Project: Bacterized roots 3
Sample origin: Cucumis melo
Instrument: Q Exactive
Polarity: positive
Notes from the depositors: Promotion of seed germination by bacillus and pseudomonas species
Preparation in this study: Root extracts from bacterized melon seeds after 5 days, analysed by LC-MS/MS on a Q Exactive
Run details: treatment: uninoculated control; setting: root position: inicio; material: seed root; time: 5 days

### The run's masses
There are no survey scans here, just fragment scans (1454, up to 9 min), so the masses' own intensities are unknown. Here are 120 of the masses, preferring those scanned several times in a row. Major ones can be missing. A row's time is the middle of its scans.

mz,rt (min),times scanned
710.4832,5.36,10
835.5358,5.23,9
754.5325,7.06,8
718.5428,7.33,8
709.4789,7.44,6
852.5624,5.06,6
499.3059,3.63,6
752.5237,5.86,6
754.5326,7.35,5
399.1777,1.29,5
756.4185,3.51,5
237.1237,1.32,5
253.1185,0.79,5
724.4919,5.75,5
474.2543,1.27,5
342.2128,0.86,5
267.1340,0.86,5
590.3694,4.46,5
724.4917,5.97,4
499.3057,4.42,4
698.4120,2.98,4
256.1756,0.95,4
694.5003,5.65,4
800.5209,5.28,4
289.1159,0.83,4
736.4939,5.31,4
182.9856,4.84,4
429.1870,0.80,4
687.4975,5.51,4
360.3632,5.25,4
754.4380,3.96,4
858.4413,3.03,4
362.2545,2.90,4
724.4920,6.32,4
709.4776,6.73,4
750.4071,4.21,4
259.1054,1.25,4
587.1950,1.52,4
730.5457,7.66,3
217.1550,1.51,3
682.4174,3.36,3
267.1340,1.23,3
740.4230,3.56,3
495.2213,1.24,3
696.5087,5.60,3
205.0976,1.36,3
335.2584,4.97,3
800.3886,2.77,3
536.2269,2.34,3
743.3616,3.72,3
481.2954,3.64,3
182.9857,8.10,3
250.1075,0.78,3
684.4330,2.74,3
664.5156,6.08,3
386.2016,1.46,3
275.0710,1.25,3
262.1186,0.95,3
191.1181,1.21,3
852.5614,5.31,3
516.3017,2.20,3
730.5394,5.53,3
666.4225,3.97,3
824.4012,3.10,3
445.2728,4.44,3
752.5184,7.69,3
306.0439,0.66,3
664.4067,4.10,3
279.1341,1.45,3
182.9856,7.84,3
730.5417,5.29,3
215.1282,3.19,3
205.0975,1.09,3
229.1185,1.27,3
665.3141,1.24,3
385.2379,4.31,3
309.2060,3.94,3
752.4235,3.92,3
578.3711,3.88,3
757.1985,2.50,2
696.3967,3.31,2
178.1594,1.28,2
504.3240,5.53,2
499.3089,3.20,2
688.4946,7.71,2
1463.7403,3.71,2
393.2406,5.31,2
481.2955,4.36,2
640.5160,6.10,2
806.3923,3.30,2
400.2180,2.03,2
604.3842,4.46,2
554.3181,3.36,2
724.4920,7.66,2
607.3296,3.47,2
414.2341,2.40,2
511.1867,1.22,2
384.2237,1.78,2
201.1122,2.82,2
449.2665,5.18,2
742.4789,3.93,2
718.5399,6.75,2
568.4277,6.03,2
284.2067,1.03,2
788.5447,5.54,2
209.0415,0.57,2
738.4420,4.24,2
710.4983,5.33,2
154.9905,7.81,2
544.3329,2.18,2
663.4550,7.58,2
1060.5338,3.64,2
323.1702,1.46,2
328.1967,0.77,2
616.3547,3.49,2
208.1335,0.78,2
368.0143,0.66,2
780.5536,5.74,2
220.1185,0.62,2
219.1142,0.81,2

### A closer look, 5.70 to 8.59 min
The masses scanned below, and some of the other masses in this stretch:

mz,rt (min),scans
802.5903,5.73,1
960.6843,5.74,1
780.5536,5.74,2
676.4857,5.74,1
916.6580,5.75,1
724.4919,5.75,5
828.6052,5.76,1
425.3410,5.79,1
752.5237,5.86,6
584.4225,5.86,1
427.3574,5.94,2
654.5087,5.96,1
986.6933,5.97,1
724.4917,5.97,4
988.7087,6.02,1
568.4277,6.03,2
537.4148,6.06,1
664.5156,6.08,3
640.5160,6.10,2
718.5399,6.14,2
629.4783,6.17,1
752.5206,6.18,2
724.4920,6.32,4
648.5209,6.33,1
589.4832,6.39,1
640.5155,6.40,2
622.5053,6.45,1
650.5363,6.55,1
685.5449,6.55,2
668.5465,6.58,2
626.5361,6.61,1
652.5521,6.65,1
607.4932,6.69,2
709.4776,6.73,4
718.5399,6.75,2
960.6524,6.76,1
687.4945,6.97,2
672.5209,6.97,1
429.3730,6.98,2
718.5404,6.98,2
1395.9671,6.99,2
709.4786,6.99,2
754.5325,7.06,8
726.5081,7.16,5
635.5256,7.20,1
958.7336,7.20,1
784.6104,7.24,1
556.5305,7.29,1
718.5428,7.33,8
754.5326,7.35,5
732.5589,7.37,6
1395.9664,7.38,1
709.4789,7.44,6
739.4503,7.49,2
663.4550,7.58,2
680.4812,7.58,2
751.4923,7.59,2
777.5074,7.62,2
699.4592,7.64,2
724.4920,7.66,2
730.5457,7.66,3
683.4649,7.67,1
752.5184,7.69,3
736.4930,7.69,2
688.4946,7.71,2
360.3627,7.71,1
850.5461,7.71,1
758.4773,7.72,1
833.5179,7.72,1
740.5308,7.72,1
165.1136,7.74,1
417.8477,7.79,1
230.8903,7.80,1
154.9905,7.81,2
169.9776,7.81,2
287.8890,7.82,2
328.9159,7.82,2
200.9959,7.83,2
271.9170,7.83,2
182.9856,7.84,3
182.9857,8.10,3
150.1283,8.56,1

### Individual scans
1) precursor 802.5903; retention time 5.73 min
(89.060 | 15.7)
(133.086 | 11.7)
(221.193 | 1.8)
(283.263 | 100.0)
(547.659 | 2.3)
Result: [M+NH4]+ of C40H80O14; probably CCCCCCCCCCCCCCCC(=O)OCCOCCOCCOCCOCCOCCOCCOCCOCCOCCOCCOCCO or a near isomer. Confidence 0.72. Class: Fatty Acyls.
Annotated peaks:
  283.263 C18H35O2+
  133.086 C6H13O3+
  89.060 C4H9O2+

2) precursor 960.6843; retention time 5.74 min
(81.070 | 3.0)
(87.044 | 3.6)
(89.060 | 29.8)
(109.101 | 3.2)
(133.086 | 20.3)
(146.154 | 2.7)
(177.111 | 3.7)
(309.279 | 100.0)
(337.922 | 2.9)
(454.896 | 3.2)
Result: Fragments with one fitting formula: 133.086 C6H13O3+, 89.060 C4H9O2+.

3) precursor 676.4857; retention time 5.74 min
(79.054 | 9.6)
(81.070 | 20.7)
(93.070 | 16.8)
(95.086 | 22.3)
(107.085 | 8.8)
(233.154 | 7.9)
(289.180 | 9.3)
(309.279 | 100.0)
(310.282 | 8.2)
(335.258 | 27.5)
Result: Fragments with one fitting formula: 107.085 C8H11+, 95.086 C7H11+, 93.070 C7H9+, 81.070 C6H9+, 79.054 C6H7+.

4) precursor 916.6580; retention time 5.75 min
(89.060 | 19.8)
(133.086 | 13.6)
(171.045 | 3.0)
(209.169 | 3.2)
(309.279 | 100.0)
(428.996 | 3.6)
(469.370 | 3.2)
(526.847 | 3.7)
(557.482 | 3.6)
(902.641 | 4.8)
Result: [M+NH4]+ of C46H90O16; probably CCCCCCCCC=CCCCCCCCC(=O)OCCOCCOCCOCCOCCOCCOCCOCCOCCOCCOCCOCCOCCOCCO or a near isomer. Confidence 0.73.
Annotated peaks:
  902.641 C45H92NO16+ (CH2 lost)
  309.279 C20H37O2+
  133.086 C6H13O3+
  89.060 C4H9O2+

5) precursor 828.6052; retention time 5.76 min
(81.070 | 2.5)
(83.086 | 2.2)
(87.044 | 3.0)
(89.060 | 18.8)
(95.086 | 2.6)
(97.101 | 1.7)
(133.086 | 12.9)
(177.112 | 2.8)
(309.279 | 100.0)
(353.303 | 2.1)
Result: [M+NH4]+ of C42H82O14; a weak lead is CCCCCCCCC=CCCCCCCCC(=O)OCCOCCOCCOCCOCCOCCOCCOCCOCCOCCOCCOCCO or something close to it. Confidence 0.68.
Annotated peaks:
  309.279 C20H37O2+
  133.086 C6H13O3+
  89.060 C4H9O2+

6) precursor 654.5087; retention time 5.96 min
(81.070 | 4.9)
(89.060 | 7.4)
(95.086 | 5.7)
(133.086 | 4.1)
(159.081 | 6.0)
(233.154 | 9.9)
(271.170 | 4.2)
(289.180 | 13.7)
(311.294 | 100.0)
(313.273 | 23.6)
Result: Fragments with one fitting formula: 95.086 C7H11+, 89.060 C4H9O2+. Formula candidates: C41H68NO5+, score 0.44; C34H73NO8P+, score 0.14.

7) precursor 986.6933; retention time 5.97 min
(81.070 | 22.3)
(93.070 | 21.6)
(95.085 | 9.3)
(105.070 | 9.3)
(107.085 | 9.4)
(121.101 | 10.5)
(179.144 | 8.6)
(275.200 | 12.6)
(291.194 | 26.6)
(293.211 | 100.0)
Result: Fragments with one fitting formula: 121.101 C9H13+, 107.085 C8H11+, 105.070 C8H9+, 95.085 C7H11+, 93.070 C7H9+, 81.070 C6H9+.

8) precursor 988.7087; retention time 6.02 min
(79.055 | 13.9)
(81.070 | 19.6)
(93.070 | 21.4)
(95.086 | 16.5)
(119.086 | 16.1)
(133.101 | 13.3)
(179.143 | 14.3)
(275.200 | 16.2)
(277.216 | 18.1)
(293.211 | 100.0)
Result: Fragments with one fitting formula: 133.101 C10H13+, 119.086 C9H11+, 95.086 C7H11+, 93.070 C7H9+, 81.070 C6H9+, 79.055 C6H7+.

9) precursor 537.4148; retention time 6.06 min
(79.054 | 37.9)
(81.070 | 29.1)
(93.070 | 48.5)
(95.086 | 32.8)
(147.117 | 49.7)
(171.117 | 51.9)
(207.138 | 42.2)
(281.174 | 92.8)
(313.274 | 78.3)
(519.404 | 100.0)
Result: Tentative composition C32H57O6+. Confidence 0.82.
Annotated peaks:
  519.404 C32H55O5+ (H2O lost)
  313.274 C19H37O3+
  281.174 C16H25O4+
  207.138 C13H19O2+
  171.117 C13H15+
  147.117 C11H15+
  95.086 C7H11+
  93.070 C7H9+
  81.070 C6H9+
  79.054 C6H7+

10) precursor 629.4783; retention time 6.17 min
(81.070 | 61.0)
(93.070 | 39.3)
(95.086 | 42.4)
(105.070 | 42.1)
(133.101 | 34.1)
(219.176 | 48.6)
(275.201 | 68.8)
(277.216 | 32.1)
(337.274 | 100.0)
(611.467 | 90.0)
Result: Tentative composition C37H66NaO6+. The call may need more than this one scan. Confidence 0.51.
Annotated peaks:
  611.467 C37H64NaO5+ (H2O lost)
  337.274 C21H37O3+
  277.216 C18H29O2+
  275.201 C18H27O2+
  133.101 C10H13+
  105.070 C8H9+
  95.086 C7H11+
  93.070 C7H9+
  81.070 C6H9+

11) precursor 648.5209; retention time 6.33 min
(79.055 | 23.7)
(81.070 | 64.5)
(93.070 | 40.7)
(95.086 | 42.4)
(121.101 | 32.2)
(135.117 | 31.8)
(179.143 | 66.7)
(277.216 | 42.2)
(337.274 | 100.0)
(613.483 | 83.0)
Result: Tentative composition C39H70NO6+.
Annotated peaks:
  613.483 C39H65O5+ (H2O + NH3 lost)
  337.274 C21H37O3+
  277.216 C18H29O2+
  179.143 C12H19O+
  135.117 C10H15+
  121.101 C9H13+
  95.086 C7H11+
  93.070 C7H9+
  81.070 C6H9+
  79.055 C6H7+

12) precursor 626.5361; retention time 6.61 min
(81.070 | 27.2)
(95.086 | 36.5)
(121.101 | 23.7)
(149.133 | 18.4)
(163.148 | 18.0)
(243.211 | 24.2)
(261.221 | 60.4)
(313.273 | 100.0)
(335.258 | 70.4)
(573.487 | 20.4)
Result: Tentative composition C37H72NO6+.
Annotated peaks:
  573.487 C37H65O4+ (2 H2O + NH3 lost)
  335.258 C21H35O3+
  313.273 C19H37O3+
  261.221 C18H29O+
  243.211 C18H27+
  163.148 C12H19+
  149.133 C11H17+
  121.101 C9H13+
  95.086 C7H11+
  81.070 C6H9+

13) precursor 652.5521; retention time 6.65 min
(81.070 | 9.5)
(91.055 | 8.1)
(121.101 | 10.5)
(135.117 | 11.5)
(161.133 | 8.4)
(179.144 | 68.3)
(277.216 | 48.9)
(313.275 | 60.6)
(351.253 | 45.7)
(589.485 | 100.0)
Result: C39H74NO6+; most likely C39H70O6 as [M+NH4]+. No structure assigned. Confidence 0.99.
Annotated peaks:
  589.485 C37H65O5+
  351.253 C21H35O4+
  313.275 C19H37O3+
  277.216 C18H29O2+
  179.144 C12H19O+
  161.133 C12H17+
  135.117 C10H15+
  121.101 C9H13+
  91.055 C7H7+
  81.070 C6H9+

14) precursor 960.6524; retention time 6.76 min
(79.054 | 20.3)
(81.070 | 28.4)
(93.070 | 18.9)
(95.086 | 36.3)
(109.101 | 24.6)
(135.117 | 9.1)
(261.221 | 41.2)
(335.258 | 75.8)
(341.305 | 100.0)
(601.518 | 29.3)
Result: Fragments with one fitting formula: 135.117 C10H15+, 109.101 C8H13+, 95.086 C7H11+, 93.070 C7H9+, 81.070 C6H9+, 79.054 C6H7+.

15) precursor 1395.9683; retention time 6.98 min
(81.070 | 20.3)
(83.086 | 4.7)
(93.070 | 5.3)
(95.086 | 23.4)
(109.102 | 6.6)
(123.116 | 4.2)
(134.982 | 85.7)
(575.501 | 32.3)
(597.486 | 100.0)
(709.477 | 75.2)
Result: Composition C76H142NaO16P2+; not identified further. Another ion of the same compound would help confirm this. Much of the strong signal is not assigned to this ion.

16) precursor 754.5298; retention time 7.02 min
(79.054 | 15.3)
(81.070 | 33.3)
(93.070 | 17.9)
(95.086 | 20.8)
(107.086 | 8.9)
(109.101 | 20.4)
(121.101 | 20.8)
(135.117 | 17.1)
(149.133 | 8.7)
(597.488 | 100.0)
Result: Fragments with one fitting formula: 149.133 C11H17+, 135.117 C10H15+, 121.101 C9H13+, 109.101 C8H13+, 107.086 C8H11+, 95.086 C7H11+, 93.070 C7H9+, 81.070 C6H9+, 79.054 C6H7+.

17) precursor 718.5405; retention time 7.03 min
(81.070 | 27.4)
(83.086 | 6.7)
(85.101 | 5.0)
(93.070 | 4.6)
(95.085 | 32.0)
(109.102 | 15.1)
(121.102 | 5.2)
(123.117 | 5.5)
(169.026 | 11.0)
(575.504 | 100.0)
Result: [M+NH4]+ of C39H73O8P; a weak lead is 1-palmitoyl-2-linoleoyl-glycero-3-phosphoethanol, CCCCCC=CCC=CCCCCCCCC(=O)OC(COC(=O)CCCCCCCCCCCCCCC)COP(=O)(O)OCC or something close to it. Confidence 0.64. Class: Glycerophospholipids.
Annotated peaks:
  575.504 C37H67O4+
  169.026 C4H10O5P+
  123.117 C9H15+
  121.102 C9H13+
  109.102 C8H13+
  95.085 C7H11+
  93.070 C7H9+
  85.101 C6H13+
  83.086 C6H11+
  81.070 C6H9+

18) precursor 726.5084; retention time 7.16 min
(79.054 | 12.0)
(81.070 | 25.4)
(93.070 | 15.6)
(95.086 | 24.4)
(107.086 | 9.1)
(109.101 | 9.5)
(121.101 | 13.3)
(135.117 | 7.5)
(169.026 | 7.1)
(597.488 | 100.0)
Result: [M+NH4]+ of C40H69O8P; a weak lead is CCC=CCC=CCC=CCCCCCCCC(=O)OC(COC(=O)CCCCCCCC=CCC=CCCCCC)COP(=O)(O)OC or something close to it. Confidence 0.66.
Annotated peaks:
  597.488 C39H65O4+
  169.026 C4H10O5P+
  135.117 C10H15+
  121.101 C9H13+
  109.101 C8H13+
  107.086 C8H11+
  95.086 C7H11+
  93.070 C7H9+
  81.070 C6H9+
  79.054 C6H7+

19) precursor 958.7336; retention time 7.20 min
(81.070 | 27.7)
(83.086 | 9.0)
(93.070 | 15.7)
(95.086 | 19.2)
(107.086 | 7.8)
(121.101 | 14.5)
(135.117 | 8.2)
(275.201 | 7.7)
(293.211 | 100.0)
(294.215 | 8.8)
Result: Fragments with one fitting formula: 135.117 C10H15+, 121.101 C9H13+, 107.086 C8H11+, 95.086 C7H11+, 93.070 C7H9+, 83.086 C6H11+, 81.070 C6H9+.

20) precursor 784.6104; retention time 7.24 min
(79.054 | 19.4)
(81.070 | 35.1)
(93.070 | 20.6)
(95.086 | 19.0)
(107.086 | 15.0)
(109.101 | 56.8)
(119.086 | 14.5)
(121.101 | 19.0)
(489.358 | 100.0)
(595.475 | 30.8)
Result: Fragments with one fitting formula: 121.101 C9H13+, 119.086 C9H11+, 109.101 C8H13+, 107.086 C8H11+, 95.086 C7H11+, 93.070 C7H9+, 81.070 C6H9+, 79.054 C6H7+.

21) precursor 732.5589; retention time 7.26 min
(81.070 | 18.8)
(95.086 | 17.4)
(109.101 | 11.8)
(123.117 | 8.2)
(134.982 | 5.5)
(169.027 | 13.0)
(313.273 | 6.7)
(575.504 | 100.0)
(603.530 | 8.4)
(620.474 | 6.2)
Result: Fragments with one fitting formula: 123.117 C9H15+, 109.101 C8H13+, 95.086 C7H11+, 81.070 C6H9+.

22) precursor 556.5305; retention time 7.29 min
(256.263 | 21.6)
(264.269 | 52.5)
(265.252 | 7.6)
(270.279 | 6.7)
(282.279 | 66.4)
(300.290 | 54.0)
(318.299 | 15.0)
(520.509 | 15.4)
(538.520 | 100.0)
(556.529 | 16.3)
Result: Likely the lipid Cer 34:0;O3 (C34H69NO4, [M+H]+). Confidence 0.78.
Annotated peaks:
  556.529 C34H70NO4+ precursor
  538.520 C34H68NO3+ (H2O lost)
  520.509 C34H66NO2+ (2 H2O lost)
  318.299 C18H40NO3+
  300.290 C18H38NO2+
  282.279 C18H36NO+
  270.279 C17H36NO+
  265.252 C18H33O+
  264.269 C18H34N+
  256.263 C16H34NO+

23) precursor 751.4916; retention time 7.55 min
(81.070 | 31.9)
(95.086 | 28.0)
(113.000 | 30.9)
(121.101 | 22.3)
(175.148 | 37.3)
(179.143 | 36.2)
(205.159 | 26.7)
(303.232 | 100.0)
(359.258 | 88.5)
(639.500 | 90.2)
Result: Fragments with one fitting formula: 121.101 C9H13+, 95.086 C7H11+, 81.070 C6H9+. Formula candidates: C42H72O9P+, score 0.45.

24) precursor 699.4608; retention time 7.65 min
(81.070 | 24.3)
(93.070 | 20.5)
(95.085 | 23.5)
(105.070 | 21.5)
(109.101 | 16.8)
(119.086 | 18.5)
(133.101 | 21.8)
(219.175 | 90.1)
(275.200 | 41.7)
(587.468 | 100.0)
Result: Formula candidates: C38H68O9P+, score 0.59. If right, neutral C38H67O9P, [M+H]+. Under C38H68O9P+: assigned product ions: 587.468 C37H63O5+, 275.200 C18H27O2+, 219.175 C15H23O+, 133.101 C10H13+, 119.086 C9H11+, 109.101 C8H13+, 105.070 C8H9+, 95.085 C7H11+, 93.070 C7H9+, 81.070 C6H9+.

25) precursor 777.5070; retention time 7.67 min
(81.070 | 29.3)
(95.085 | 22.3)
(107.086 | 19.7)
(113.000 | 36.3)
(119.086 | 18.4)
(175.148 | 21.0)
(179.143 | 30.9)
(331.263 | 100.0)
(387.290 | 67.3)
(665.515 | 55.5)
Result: Fragments with one fitting formula: 119.086 C9H11+, 107.086 C8H11+, 95.085 C7H11+, 81.070 C6H9+.

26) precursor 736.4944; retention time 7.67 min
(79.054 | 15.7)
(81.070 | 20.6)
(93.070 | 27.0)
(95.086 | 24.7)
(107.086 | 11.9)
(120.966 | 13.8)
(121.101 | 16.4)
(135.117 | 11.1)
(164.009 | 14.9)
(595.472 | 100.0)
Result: Level 3: PE 36:6 | C41H70NO8P | [M+H]+.
Annotated peaks:
  595.472 C39H63O4+
  135.117 C10H15+
  121.101 C9H13+
  107.086 C8H11+
  95.086 C7H11+
  93.070 C7H9+
  81.070 C6H9+
  79.054 C6H7+

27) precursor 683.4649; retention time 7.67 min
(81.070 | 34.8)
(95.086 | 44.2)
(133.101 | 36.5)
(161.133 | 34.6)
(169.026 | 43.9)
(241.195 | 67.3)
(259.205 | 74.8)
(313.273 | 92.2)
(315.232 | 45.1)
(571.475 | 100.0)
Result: Fragments with one fitting formula: 161.133 C12H17+, 133.101 C10H13+, 95.086 C7H11+, 81.070 C6H9+.

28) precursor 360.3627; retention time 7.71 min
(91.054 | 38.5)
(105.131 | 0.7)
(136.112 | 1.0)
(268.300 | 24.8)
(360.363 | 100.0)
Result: [M]+ of C25H46N; a weak lead is Cetalkonium, CCCCCCCCCCCCCCCC[N+](C)(C)Cc1ccccc1 or something close to it. Confidence 0.69. Class: Benzene and substituted derivatives.
Annotated peaks:
  360.363 C25H46N+ precursor
  268.300 C18H38N+ (C7H8 lost)
  91.054 C7H7+

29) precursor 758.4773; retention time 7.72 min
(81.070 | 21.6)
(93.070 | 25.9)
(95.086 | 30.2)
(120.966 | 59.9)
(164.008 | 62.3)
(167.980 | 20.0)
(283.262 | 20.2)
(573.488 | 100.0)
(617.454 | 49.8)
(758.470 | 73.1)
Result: Elutes with scan 26, and together they fit one molecule, C41H70NO8P, as [M+H]+ there and [M+Na]+ here. Going by this scan only: Fragments with one fitting formula: 95.086 C7H11+, 93.070 C7H9+, 81.070 C6H9+.

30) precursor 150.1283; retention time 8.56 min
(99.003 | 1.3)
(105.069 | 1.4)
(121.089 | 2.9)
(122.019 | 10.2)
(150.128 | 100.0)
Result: Tentative composition C10H16N+.

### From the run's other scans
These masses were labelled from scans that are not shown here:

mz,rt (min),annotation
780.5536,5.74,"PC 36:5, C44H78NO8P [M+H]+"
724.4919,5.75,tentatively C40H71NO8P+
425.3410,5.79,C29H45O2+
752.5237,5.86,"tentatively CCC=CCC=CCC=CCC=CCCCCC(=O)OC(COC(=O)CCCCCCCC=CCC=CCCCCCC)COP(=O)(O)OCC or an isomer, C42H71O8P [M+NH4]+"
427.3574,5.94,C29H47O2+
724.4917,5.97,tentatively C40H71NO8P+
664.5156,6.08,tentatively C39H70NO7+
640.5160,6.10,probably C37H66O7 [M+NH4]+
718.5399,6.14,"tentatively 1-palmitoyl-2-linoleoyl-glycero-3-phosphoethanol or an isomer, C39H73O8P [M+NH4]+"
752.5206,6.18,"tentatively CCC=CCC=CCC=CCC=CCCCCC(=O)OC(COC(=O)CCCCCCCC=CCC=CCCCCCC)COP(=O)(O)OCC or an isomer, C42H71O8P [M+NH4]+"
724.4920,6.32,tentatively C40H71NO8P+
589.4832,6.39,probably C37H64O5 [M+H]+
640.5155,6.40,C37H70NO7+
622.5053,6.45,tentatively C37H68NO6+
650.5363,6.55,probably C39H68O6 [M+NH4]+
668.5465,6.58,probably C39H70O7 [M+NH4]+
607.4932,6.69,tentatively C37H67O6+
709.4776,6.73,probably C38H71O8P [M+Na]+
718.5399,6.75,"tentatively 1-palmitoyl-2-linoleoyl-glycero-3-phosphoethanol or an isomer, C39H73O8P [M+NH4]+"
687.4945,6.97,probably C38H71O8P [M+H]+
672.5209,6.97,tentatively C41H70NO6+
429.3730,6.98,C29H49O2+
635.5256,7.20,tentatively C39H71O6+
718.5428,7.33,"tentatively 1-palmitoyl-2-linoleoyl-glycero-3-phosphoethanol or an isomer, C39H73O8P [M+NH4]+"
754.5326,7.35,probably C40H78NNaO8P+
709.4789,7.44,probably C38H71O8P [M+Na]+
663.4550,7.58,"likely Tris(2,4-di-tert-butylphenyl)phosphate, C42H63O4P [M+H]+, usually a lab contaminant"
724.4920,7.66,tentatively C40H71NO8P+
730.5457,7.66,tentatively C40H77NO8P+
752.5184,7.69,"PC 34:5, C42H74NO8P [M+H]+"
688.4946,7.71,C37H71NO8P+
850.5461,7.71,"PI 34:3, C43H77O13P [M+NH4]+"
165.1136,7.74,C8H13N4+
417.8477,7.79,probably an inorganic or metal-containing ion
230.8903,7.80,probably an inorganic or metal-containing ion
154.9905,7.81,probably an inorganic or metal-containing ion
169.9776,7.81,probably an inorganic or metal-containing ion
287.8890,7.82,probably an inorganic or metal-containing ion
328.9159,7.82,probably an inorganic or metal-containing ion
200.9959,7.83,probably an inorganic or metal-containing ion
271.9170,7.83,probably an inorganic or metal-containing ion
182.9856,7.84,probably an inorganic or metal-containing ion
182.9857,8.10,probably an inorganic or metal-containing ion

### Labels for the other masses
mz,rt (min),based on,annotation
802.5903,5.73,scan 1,"likely CCCCCCCCCCCCCCCC(=O)OCCOCCOCCOCCOCCOCCOCCOCCOCCOCCOCCOCCO or an isomer, C40H80O14 [M+NH4]+, usually a lab contaminant"
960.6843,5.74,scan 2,unassigned
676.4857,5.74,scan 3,unassigned
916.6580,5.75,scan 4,"likely CCCCCCCCC=CCCCCCCCC(=O)OCCOCCOCCOCCOCCOCCOCCOCCOCCOCCOCCOCCOCCOCCO or an isomer, C46H90O16 [M+NH4]+, usually a lab contaminant"
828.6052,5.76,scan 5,"tentatively CCCCCCCCC=CCCCCCCCC(=O)OCCOCCOCCOCCOCCOCCOCCOCCOCCOCCOCCOCCO or an isomer, C42H82O14 [M+NH4]+, usually a lab contaminant"
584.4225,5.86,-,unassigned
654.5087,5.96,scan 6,unassigned
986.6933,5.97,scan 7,unassigned
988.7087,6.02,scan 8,unassigned
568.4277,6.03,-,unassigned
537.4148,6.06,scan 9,tentatively C32H57O6+
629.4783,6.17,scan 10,tentatively C37H66NaO6+
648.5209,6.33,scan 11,tentatively C39H70NO6+
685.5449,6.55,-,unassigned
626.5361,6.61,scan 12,tentatively C37H72NO6+
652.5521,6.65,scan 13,probably C39H70O6 [M+NH4]+
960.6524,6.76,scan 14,unassigned
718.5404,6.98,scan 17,"tentatively 1-palmitoyl-2-linoleoyl-glycero-3-phosphoethanol or an isomer, C39H73O8P [M+NH4]+"
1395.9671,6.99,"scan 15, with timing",probably [2M+Na]+ of the molecule that gives 687.4945 (C38H71O8P)
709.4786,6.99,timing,probably [M+Na]+ of the molecule that gives 687.4945 (C38H71O8P)
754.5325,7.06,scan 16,unassigned
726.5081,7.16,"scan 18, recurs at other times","tentatively CCC=CCC=CCC=CCCCCCCCC(=O)OC(COC(=O)CCCCCCCC=CCC=CCCCCC)COP(=O)(O)OC or an isomer, C40H69O8P [M+NH4]+ (perhaps background, or a peak's tail)"
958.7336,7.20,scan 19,unassigned
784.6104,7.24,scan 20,unassigned
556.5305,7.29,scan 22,"likely Cer 34:0;O3, C34H69NO4 [M+H]+"
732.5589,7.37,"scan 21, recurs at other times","unassigned (perhaps background, or a peak's tail)"
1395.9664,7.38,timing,probably [2M+Na]+ of the molecule that gives 709.4789 (C38H71O8P)
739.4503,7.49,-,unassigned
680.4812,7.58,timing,"probably [M+NH4]+ of the molecule that gives 663.4550 (likely Tris(2,4-di-tert-butylphenyl)phosphate), usually a lab contaminant"
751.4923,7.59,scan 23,unassigned
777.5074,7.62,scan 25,unassigned
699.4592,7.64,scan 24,unassigned
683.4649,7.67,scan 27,unassigned
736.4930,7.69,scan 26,"PE 36:6, C41H70NO8P [M+H]+"
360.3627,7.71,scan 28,"tentatively Cetalkonium or an isomer, C25H46N [M]+, usually a lab contaminant"
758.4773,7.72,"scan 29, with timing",probably [M+Na]+ of the molecule that gives 736.4930 (PE 36:6)
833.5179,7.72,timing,probably [M+H]+ of the molecule that gives 850.5461 (PI 34:3)
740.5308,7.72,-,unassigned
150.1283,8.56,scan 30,tentatively C10H16N+

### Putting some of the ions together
- At 6.97 min, 3 masses probably come from one molecule, C38H71O8P: 687.4945 [M+H]+, 709.4786 [M+Na]+ and 1395.9671 [2M+Na]+.
- At 7.44 min, 2 masses probably come from one molecule, C38H71O8P: 709.4789 [M+Na]+ and 1395.9664 [2M+Na]+.
- At 7.58 min, 2 masses probably come from one molecule, likely Tris(2,4-di-tert-butylphenyl)phosphate (C42H63O4P), usually a lab contaminant: 663.4550 [M+H]+ and 680.4812 [M+NH4]+.
- At 7.69 min, 2 masses probably come from one molecule, PE 36:6 (C41H70NO8P): 736.4930 [M+H]+ and 758.4773 [M+Na]+.
- At 7.71 min, 2 masses probably come from one molecule, PI 34:3 (C43H77O13P): 850.5461 [M+NH4]+ and 833.5179 [M+H]+.